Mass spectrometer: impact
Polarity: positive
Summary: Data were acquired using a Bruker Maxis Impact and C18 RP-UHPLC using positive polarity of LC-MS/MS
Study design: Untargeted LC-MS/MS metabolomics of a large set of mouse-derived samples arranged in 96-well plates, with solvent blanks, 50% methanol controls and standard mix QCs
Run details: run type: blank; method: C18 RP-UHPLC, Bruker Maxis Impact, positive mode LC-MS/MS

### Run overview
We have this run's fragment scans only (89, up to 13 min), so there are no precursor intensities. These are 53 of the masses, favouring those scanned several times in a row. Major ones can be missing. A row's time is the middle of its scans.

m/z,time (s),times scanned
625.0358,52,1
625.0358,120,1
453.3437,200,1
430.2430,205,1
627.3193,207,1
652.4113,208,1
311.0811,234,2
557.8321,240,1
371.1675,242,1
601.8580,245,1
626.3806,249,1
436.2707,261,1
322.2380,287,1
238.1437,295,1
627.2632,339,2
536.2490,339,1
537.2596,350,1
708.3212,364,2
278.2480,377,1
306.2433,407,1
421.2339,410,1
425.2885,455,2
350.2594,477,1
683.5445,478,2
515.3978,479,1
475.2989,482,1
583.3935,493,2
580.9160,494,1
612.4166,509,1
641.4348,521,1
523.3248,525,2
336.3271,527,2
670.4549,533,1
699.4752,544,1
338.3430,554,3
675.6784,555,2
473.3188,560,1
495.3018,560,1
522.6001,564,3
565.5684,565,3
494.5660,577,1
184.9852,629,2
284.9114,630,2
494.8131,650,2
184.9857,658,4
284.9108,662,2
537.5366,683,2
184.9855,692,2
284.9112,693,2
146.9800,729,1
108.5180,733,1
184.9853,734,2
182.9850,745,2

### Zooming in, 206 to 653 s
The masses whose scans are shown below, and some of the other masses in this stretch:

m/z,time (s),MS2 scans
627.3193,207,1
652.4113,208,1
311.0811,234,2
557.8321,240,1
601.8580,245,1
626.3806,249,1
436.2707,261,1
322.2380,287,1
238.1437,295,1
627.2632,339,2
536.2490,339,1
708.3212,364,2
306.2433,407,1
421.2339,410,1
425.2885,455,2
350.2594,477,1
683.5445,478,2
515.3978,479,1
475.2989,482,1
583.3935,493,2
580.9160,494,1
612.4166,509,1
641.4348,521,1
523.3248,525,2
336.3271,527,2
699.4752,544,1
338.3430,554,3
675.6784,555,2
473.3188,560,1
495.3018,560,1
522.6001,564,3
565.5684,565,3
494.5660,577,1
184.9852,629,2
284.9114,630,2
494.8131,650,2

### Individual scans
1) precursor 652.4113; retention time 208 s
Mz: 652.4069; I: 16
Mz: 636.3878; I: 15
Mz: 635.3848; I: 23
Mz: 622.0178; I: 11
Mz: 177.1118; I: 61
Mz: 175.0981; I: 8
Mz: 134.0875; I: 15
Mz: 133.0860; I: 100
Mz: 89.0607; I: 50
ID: [M+NH4]+ of C28H58O15. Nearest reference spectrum HO-PEG14-OH, O(CCOCCOCCOCCOCCOCCO)CCOCCOCCOCCOCCOCCOCCOCCO; the fit is partial, so an isomer is as likely.
Peaks:
  89.0607: C4H9O2+
  133.0860: C6H13O3+
  177.1118: C8H17O4+
  635.3848: C28H59O15+
  652.4069: precursor

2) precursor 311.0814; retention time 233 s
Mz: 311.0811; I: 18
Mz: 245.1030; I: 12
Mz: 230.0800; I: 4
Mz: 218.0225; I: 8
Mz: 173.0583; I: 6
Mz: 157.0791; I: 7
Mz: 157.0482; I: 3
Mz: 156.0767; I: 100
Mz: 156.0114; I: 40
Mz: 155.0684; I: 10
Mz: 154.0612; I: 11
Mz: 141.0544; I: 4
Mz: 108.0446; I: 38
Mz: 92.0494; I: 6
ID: [M+H]+ of C12H14N4O4S, probably Sulfadimethoxine, COc1cc(NS(=O)(=O)c2ccc(N)cc2)nc(OC)n1. Likely class: Benzene and substituted derivatives.
Peaks:
  92.0494: C6H6N+
  108.0446: C6H6NO+
  141.0544: C7H9O3+
  154.0612: C6H8N3O2+
  155.0684: C6H9N3O2+•
  156.0114: C6H6NO2S+
  156.0767: C6H10N3O2+
  218.0225: C6H8N3O4S+
  245.1030: C12H13N4O2+
  311.0811: precursor
Chance of each structure for C12H14N4O4S [M+H]+:
  Sulfadimethoxine, COc1cc(NS(=O)(=O)c2ccc(N)cc2)nc(OC)n1 (0.79)
  sulphamoprine, COc1cc(OC)nc(NS(=O)(=O)c2ccc(N)cc2)n1 (0.09)
  Sulfadoxine, COc1ncnc(NS(=O)(=O)c2ccc(N)cc2)c1OC (0.05)
  none of these (0.07)

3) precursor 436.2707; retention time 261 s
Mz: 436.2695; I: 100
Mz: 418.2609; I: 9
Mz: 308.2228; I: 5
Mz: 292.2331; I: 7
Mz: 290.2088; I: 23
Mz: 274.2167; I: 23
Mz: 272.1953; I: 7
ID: Composition C24H38NO6+; not identified further.
Peaks:
  274.2167: C18H28NO+
  308.2228: C18H30NO3+
  418.2609: C24H36NO5+
  436.2695: precursor

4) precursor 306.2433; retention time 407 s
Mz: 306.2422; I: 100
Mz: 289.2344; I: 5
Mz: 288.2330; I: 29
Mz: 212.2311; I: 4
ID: Composition C19H32NO2+; not identified further.
Peaks:
  288.2330: C19H30NO+
  306.2422: precursor

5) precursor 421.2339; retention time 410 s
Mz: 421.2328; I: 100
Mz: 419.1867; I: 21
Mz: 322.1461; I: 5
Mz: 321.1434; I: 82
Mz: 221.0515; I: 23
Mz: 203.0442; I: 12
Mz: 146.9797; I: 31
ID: Ion C18H39NaO7P+, likely [M+Na]+ of C18H39O7P; structure open. Likely class: Organic phosphoric acids and derivatives.
Peaks:
  203.0442: C6H13NaO4P+
  321.1434: C12H27NaO6P+
  421.2328: precursor
Chance of each structure for C18H39O7P [M+Na]+:
  Tri(butoxyethyl)phosphate, CCCCOCCOP(=O)(OCCOCCCC)OCCOCCCC (0.17)
  none of these (0.83)

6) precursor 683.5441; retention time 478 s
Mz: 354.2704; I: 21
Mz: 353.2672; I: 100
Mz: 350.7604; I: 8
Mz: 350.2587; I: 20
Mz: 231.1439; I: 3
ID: Composition C38H76NaO8+; not identified further.

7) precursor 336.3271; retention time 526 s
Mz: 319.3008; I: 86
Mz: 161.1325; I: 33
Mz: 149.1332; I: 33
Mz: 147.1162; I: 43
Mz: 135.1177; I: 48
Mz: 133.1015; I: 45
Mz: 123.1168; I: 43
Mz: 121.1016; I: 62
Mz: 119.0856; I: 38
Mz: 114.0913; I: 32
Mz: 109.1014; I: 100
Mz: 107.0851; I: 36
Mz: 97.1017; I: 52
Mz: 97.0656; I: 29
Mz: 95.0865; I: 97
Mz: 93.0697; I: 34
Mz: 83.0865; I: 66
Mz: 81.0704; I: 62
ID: Ion C22H42NO+, likely [M+H]+ of C22H41NO; structure open.
Peaks:
  81.0704: C6H9+
  83.0865: C6H11+
  93.0697: C7H9+
  95.0865: C7H11+
  97.0656: C6H9O+
  97.1017: C7H13+
  107.0851: C8H11+
  109.1014: C8H13+
  114.0913: C6H12NO+
  119.0856: C9H11+
  121.1016: C9H13+
  123.1168: C9H15+
  133.1015: C10H13+
  135.1177: C10H15+
  147.1162: C11H15+
  149.1332: C11H17+
  161.1325: C12H17+
  319.3008: C22H39O+

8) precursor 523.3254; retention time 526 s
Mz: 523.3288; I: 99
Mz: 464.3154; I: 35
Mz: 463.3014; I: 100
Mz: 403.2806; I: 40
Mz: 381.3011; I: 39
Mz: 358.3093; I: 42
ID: Tentatively 2,3-diacetyloxypropyl 12-acetyloxyoctadecanoate, CCCCCCC(CCCCCCCCCCC(=O)OCC(COC(C)=O)OC(C)=O)OC(C)=O or a related isomer (C27H48O8, [M+Na]+).
Peaks:
  381.3011: C23H41O4+
  463.3014: C25H44NaO6+
  464.3154: C27H44O6+•
  523.3288: precursor

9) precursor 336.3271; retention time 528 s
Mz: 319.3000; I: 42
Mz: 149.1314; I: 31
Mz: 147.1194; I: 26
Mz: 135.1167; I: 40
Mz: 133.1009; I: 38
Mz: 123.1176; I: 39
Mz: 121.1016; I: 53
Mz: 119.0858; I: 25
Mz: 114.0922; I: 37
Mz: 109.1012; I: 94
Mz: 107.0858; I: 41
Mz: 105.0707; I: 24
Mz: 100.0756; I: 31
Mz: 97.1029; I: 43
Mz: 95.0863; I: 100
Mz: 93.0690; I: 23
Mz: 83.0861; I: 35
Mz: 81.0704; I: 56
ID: Tentative composition C22H42NO+.
Peaks:
  81.0704: C6H9+
  83.0861: C6H11+
  93.0690: C7H9+
  95.0863: C7H11+
  100.0756: C5H10NO+
  105.0707: C8H9+
  107.0858: C8H11+
  109.1012: C8H13+
  114.0922: C6H12NO+
  119.0858: C9H11+
  121.1016: C9H13+
  123.1176: C9H15+
  133.1009: C10H13+
  135.1167: C10H15+
  149.1314: C11H17+
  319.3000: C22H39O+

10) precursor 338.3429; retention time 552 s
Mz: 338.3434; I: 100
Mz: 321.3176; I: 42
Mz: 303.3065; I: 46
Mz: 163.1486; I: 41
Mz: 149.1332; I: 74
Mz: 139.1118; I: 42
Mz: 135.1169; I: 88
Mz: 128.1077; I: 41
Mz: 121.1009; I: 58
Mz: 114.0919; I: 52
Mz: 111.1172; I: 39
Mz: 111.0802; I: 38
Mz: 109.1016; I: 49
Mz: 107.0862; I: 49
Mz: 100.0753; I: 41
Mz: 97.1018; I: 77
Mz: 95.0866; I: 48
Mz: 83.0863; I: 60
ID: [M+H]+ of FA 22:1 amide, C22H43NO; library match, given at the level the spectrum supports.
Peaks:
  83.0863: C6H11+
  97.1018: C7H13+
  100.0753: C5H10NO+
  107.0862: C8H11+
  109.1016: C8H13+
  111.0802: C7H11O+
  111.1172: C8H15+
  114.0919: C6H12NO+
  121.1009: C9H13+
  128.1077: C7H14NO+
  135.1169: C10H15+
  139.1118: C9H15O+
  149.1332: C11H17+
  163.1486: C12H19+
  338.3434: precursor

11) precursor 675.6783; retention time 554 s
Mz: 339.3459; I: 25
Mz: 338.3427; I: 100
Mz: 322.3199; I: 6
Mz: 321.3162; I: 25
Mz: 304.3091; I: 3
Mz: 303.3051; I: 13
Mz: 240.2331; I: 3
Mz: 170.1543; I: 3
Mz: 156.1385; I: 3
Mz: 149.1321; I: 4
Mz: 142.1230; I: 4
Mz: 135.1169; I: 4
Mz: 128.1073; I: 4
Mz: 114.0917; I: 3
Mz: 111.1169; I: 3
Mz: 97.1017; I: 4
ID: Appears at about the same time as scan 10, and the two masses fit one molecule, C22H43NO, as [M+H]+ there and [2M+H]+ here. That would make the ion C44H87N2O2+.
Peaks:
  135.1169: C10H15+
  149.1321: C11H17+
  303.3051: C22H39+
  321.3162: C22H41O+
  338.3427: C22H44NO+

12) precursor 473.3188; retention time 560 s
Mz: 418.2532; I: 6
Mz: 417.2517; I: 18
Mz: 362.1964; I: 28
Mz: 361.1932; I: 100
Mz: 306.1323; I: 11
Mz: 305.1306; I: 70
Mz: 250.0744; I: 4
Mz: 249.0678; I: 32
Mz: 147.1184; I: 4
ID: Ion C29H46O3P+, likely [M+H]+ of C29H45O3P; structure open.
Peaks:
  305.1306: C17H22O3P+
  361.1932: C21H30O3P+
  417.2517: C25H38O3P+
Chance of each structure for C29H45O3P [M+H]+:
  CC(C)(C)c1ccc(OP(C)(=O)Oc2ccc(C(C)(C)C)cc2C(C)(C)C)c(C(C)(C)C)c1 (0.25)
  bis(2,4-ditert-butylphenyl) methyl phosphite, COP(Oc1ccc(C(C)(C)C)cc1C(C)(C)C)Oc1ccc(C(C)(C)C)cc1C(C)(C)C (0.14)
  Cc1cc(C(C)(C)C)c(OP(O)Oc2ccc(C(C)(C)C)cc2C(C)(C)C)c(C(C)(C)C)c1 (0.11)
  none of these (0.50)

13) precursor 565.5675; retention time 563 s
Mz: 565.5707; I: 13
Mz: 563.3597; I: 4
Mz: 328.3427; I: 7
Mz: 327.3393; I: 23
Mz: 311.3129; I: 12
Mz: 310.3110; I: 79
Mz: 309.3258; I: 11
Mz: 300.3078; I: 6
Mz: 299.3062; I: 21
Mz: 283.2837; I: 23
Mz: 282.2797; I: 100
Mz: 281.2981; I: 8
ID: Likely N-[2-(hexadecanoylamino)ethyl]octadecanamide, CCCCCCCCCCCCCCCCCC(=O)NCCNC(=O)CCCCCCCCCCCCCCC or a close isomer (C36H72N2O2, [M+H]+). Likely class: Fatty Acyls.
Peaks:
  282.2797: C18H36NO+
  299.3062: C18H39N2O+
  309.3258: C20H41N2+
  310.3110: C20H40NO+
  565.5707: precursor

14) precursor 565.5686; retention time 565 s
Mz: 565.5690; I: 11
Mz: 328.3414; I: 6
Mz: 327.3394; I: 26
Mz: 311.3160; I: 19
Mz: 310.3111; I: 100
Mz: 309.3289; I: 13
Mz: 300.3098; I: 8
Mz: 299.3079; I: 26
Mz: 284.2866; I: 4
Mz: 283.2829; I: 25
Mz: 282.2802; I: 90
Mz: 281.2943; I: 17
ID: Likely N-[2-(hexadecanoylamino)ethyl]octadecanamide, CCCCCCCCCCCCCCCCCC(=O)NCCNC(=O)CCCCCCCCCCCCCCC or a close isomer (C36H72N2O2, [M+H]+). Likely class: Fatty Acyls.
Peaks:
  281.2943: C18H37N2+
  282.2802: C18H36NO+
  310.3111: C20H40NO+
  565.5690: precursor

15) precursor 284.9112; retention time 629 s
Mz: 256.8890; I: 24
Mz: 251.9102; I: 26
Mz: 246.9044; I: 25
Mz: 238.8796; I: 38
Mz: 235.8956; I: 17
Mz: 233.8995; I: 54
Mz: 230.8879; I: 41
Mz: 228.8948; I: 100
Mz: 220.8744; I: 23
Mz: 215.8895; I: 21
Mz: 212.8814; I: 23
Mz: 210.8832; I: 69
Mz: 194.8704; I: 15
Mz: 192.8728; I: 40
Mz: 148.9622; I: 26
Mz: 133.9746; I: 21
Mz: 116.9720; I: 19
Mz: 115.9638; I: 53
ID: Reads as inorganic or metal-containing ion.

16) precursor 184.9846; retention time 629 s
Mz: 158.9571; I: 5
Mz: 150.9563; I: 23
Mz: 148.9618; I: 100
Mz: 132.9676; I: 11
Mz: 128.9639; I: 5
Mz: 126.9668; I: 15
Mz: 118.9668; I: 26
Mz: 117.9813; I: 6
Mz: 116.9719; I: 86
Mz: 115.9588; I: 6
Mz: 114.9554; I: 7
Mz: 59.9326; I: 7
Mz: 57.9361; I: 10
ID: Reads as inorganic or metal-containing ion.

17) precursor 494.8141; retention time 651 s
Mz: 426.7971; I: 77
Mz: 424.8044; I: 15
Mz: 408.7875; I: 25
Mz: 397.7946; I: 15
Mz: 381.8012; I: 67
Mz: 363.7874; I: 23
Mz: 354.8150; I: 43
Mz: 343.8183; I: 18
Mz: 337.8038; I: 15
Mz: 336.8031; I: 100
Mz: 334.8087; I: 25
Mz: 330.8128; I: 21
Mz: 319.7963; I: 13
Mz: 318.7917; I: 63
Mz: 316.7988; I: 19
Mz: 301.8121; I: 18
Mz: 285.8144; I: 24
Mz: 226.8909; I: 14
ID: Reads as inorganic or metal-containing ion.

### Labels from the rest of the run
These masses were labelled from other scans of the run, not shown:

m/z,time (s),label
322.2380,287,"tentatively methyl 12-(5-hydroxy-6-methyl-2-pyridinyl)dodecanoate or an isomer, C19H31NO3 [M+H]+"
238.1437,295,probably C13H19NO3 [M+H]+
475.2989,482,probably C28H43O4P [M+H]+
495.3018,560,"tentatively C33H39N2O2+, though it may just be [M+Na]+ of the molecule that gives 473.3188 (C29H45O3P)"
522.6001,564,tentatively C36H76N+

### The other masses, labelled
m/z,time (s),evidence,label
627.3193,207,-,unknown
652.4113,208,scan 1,"tentatively HO-PEG14-OH or an isomer, C28H58O15 [M+NH4]+, usually a lab contaminant"
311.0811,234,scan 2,"likely Sulfadimethoxine, C12H14N4O4S [M+H]+, often an added standard"
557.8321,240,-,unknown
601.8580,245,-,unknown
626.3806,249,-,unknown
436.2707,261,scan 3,C24H38NO6+
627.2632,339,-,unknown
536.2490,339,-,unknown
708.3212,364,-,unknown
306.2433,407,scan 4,C19H32NO2+
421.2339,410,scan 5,probably C18H39O7P [M+Na]+
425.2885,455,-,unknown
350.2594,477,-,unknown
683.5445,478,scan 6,C38H76NaO8+
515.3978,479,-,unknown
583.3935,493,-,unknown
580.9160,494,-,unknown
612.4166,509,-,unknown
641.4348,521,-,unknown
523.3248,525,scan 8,"tentatively 2,3-diacetyloxypropyl 12-acetyloxyoctadecanoate or an isomer, C27H48O8 [M+Na]+"
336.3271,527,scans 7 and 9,probably C22H41NO [M+H]+
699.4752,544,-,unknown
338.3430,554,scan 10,"putatively FA 22:1 amide, C22H43NO [M+H]+, usually a lab contaminant"
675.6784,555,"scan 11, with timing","probably [2M+H]+ of the molecule that gives 338.3430 (putatively FA 22:1 amide), usually a lab contaminant"
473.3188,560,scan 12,probably C29H45O3P [M+H]+
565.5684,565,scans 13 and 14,"likely N-[2-(hexadecanoylamino)ethyl]octadecanamide or an isomer, C36H72N2O2 [M+H]+, usually a lab contaminant"
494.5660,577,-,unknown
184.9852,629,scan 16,probably an inorganic or metal-containing ion
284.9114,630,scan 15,probably an inorganic or metal-containing ion
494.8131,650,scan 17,probably an inorganic or metal-containing ion

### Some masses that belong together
- At 554 s, 2 masses probably come from one molecule, putatively FA 22:1 amide (C22H43NO), usually a lab contaminant: 338.3430 [M+H]+ and 675.6784 [2M+H]+.